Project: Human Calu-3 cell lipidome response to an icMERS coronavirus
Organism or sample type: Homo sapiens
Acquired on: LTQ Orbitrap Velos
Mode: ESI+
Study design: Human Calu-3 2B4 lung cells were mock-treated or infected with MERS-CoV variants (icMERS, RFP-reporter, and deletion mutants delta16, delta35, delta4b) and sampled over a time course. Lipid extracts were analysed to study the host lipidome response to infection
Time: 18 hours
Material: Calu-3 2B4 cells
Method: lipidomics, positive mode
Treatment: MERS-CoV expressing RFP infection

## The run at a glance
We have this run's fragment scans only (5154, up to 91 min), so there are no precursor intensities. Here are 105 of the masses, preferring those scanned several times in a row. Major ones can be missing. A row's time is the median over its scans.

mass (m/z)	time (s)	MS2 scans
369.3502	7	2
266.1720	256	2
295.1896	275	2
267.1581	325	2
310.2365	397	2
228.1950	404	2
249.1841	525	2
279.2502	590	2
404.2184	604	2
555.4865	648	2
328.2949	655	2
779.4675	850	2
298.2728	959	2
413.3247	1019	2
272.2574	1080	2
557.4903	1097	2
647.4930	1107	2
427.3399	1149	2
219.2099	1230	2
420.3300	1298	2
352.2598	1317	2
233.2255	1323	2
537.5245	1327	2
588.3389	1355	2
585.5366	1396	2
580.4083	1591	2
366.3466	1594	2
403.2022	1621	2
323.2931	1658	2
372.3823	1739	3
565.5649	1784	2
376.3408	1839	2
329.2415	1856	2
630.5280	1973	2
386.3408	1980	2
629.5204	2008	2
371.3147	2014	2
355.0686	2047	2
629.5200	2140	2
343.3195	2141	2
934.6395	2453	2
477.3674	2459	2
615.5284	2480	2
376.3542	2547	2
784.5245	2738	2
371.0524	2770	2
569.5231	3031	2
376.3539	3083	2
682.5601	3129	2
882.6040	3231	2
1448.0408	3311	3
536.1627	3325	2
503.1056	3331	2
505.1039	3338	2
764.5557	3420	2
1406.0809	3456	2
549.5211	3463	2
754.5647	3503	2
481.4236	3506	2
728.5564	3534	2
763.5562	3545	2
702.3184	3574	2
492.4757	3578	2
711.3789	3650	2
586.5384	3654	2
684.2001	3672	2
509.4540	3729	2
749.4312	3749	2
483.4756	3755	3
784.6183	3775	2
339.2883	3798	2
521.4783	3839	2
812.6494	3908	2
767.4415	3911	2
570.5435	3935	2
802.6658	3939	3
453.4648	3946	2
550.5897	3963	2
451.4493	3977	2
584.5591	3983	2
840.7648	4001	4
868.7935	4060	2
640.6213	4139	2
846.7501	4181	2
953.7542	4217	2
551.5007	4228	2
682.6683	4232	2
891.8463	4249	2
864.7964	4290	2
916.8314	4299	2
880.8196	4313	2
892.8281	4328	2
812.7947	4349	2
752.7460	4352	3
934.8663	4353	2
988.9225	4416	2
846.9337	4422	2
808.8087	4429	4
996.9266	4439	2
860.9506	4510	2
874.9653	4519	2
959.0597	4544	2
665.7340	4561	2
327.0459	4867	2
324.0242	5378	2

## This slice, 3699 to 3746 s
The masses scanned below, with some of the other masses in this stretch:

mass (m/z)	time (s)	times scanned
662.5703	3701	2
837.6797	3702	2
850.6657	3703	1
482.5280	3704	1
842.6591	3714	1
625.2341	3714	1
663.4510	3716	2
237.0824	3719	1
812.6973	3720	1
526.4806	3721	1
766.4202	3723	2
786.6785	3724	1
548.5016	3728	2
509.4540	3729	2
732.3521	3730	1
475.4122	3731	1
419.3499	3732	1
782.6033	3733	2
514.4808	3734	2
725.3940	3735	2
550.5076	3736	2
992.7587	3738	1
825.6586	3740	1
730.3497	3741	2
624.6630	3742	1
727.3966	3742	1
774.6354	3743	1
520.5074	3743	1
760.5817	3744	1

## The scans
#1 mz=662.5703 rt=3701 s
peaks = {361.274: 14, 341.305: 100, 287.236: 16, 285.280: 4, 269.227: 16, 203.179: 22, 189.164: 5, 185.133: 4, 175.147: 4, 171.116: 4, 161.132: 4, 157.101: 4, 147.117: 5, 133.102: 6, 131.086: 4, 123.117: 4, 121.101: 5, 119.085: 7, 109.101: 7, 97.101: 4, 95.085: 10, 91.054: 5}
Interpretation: DG 18:0_20:4, C41H72O5, [M+NH4]+ (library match). Class: diacylglycerol.
Fragment ions: 361.274: C23H37O3+ | 341.305: C21H41O3+ | 287.236: C20H31O+ | 285.280: C18H37O2+ | 269.227: C20H29+ | 203.179: C15H23+ | 189.164: C14H21+ | 185.133: C14H17+ | 171.116: C13H15+ | 161.132: C12H17+ | 157.101: C12H13+ | 147.117: C11H15+ | 133.102: C10H13+ | 131.086: C10H11+ | 123.117: C9H15+ | 121.101: C9H13+ | 119.085: C9H11+ | 109.101: C8H13+ | 97.101: C7H13+ | 95.085: C7H11+ | 91.054: C7H7+

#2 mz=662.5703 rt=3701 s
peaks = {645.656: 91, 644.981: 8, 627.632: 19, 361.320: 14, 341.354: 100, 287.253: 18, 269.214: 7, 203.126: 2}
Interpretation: Ion formula probably C41H76NO5+. This scan alone may not settle the call. Some main peaks are unassigned, so the spectrum may be mixed.

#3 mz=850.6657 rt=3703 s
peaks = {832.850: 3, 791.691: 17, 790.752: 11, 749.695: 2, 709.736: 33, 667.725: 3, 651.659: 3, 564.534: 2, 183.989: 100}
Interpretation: Ion formula probably C50H93NO7P+.

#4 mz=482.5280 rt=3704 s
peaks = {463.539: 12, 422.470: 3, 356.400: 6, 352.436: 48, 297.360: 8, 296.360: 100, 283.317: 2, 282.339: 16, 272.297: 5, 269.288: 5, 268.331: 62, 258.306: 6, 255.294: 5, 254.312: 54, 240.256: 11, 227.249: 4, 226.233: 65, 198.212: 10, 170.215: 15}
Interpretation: The ion is C32H68NO+. This scan alone may not settle the call. Some main peaks are unassigned, so the spectrum may be mixed.

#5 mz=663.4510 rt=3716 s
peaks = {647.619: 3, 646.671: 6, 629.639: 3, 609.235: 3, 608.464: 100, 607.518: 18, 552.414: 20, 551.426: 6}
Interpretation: The ion is C42H64O4P+. This scan alone may not settle the call. Some main peaks are unassigned, so the spectrum may be mixed.

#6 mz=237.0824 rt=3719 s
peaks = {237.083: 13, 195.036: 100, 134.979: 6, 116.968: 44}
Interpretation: Likely inorganic or metal-containing ion.

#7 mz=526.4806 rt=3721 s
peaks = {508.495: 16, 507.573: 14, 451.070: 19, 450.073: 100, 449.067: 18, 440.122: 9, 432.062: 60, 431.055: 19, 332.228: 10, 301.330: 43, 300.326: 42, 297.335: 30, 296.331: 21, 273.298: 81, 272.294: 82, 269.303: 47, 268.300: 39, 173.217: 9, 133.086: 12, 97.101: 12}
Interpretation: Small ions: 133.086 C6H13O3+, 97.101 C7H13+.

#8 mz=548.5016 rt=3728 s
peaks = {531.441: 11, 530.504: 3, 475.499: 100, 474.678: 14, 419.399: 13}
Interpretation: The ion is C35H66NO3+. This scan alone may not settle the call.

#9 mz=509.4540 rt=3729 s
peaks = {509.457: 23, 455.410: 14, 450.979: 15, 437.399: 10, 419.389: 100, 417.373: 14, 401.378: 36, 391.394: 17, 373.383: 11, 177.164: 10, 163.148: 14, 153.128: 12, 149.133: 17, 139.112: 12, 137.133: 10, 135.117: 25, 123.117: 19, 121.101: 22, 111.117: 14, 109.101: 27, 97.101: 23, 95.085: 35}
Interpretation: The ion is C32H61O4+.
Fragment ions: 509.457: precursor | 455.410: C28H55O4+ (C4H6 lost) | 437.399: C28H53O3+ (C4H8O lost) | 419.389: C28H51O2+ (C4H10O2 lost) | 391.394: C27H51O+ (C5H10O3 lost) | 373.383: C27H49+ (C5H12O4 lost) | 177.164: C13H21+ | 163.148: C12H19+ | 153.128: C10H17O+ | 149.133: C11H17+ | 139.112: C9H15O+ | 137.133: C10H17+ | 135.117: C10H15+ | 123.117: C9H15+ | 121.101: C9H13+ | 111.117: C8H15+ | 109.101: C8H13+ | 97.101: C7H13+ | 95.085: C7H11+

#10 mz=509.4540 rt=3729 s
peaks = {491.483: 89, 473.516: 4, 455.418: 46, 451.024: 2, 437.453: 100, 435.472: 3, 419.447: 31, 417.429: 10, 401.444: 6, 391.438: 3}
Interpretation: Ion formula probably C32H61O4+. This scan alone may not settle the call.

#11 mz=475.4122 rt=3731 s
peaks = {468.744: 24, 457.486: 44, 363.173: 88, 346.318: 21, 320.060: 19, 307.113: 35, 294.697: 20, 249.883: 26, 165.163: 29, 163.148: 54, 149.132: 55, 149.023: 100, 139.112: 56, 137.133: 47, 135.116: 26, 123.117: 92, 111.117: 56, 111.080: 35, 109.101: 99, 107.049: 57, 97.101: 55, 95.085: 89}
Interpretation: Ion formula probably C31H55O3+.
Fragment ions: 163.148: C12H19+ | 149.132: C11H17+ | 139.112: C9H15O+ | 137.133: C10H17+ | 135.116: C10H15+ | 123.117: C9H15+ | 111.117: C8H15+ | 111.080: C7H11O+ | 109.101: C8H13+ | 107.049: C7H7O+ | 97.101: C7H13+ | 95.085: C7H11+
Possible structures for C31H54O3 [M+H]+ (probability): CCC(O)(CCC(C)C1CCC2C3CCC4CC(OC(C)=O)CCC4(C)C3CCC12C)C(C)C 11% | CC(=O)OCCC(CCC(C)C1CCC2C3CCC4CCCCC4(CO)C3CCC12C)C(C)C 7% | CC(CCC(O)(CO)C(C)C)C1CCC2(C)C3CCC4C(C)(C)C(O)CCC45CC35CCC12C 6% | other 76%

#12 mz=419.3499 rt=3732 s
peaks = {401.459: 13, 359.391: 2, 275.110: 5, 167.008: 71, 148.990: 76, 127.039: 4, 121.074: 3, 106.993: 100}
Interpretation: The ion is C27H47O3+. This scan alone may not settle the call. Some main peaks are unassigned, so the spectrum may be mixed.

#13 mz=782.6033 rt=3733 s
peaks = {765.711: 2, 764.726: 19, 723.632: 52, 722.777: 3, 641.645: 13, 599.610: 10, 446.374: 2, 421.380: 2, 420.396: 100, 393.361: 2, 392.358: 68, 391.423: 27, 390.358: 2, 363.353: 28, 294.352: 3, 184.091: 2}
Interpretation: Likely the lipid PE 40:2 (C45H86NO8P, [M+H-H2O]+).
Fragment ions: 599.610: C42H79O+ (C3H6NO6P lost)

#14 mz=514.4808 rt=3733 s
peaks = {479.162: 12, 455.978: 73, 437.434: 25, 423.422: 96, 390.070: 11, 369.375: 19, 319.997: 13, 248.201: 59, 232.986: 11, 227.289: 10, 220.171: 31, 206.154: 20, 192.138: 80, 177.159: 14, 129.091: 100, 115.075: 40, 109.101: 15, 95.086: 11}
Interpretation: The ion is C31H64NO4+. Likely class: Fatty Acyls.
Fragment ions: 437.434: C29H57O2+ (C2H7NO2 lost) | 423.422: C28H55O2+ (C3H9NO2 lost) | 248.201: C16H26NO+ | 206.154: C13H20NO+ | 192.138: C12H18NO+ | 129.091: C7H13O2+ | 115.075: C6H11O2+ | 109.101: C8H13+ | 95.086: C7H11+

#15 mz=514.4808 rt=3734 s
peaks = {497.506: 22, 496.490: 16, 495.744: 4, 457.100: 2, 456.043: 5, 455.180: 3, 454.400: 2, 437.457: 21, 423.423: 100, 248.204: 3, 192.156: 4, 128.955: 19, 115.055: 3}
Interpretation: Ion formula probably C31H64NO4+. This scan alone may not settle the call.

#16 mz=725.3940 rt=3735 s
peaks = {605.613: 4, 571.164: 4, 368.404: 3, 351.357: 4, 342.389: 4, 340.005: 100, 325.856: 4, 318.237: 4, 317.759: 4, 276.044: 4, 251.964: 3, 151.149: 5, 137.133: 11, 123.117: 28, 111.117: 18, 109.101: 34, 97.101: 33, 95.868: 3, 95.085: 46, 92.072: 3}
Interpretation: Small ions: 137.133 C10H17+, 123.117 C9H15+, 111.117 C8H15+, 109.101 C8H13+, 97.101 C7H13+, 95.085 C7H11+.

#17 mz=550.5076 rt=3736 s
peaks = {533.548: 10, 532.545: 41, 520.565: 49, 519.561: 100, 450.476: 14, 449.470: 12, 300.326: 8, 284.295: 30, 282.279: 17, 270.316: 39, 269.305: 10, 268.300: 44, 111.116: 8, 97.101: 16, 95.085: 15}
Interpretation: Small ions: 111.116 C8H15+, 97.101 C7H13+, 95.085 C7H11+.

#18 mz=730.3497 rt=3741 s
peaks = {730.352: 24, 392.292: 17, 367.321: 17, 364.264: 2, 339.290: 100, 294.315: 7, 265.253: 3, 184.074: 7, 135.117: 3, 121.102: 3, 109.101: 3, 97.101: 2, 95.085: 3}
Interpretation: Formula C39H45F2N7O5 ([M+H]+), rings plus double bonds: 20. No structure assigned.

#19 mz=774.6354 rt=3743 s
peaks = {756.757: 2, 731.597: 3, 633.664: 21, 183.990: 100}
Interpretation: Ion formula probably C44H89NO7P+. Another ion of the same compound would help confirm this.

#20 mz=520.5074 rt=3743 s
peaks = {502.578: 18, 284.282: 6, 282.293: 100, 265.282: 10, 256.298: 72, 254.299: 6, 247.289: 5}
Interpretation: Ion formula probably C34H66NO2+.

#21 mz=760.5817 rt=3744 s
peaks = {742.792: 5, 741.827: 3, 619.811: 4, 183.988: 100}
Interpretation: The ion is C42H83NO8P+.

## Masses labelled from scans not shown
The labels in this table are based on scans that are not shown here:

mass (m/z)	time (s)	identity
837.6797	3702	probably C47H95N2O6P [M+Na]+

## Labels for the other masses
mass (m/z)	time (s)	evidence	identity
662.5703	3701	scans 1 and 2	putatively DG 18:0_20:4, C41H72O5 [M+NH4]+
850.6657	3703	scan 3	tentatively C50H93NO7P+
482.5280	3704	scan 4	probably C32H68NO+ (the spectrum may be mixed)
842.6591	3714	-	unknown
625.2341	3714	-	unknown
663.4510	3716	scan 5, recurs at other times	probably C42H64O4P+ (the spectrum may be mixed) (perhaps background, or a peak's tail)
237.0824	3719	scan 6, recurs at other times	probably an inorganic or metal-containing ion (perhaps background, or a peak's tail)
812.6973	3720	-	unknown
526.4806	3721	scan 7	unknown
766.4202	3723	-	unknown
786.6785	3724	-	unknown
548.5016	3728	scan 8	probably C35H66NO3+
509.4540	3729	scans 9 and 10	C32H61O4+
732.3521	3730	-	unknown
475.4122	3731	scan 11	tentatively C31H55O3+
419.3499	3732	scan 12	probably C27H47O3+ (the spectrum may be mixed)
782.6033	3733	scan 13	likely PE 40:2, C45H86NO8P [M+H-H2O]+
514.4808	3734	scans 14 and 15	C31H64NO4+
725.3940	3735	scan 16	unknown
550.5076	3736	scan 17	unknown
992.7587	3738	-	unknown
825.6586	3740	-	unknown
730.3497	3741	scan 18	probably C39H45F2N7O5 [M+H]+
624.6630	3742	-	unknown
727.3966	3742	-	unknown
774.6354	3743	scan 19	tentatively C44H89NO7P+
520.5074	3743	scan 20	tentatively C34H66NO2+
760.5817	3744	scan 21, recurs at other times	probably C42H83NO8P+ (perhaps background, or a peak's tail)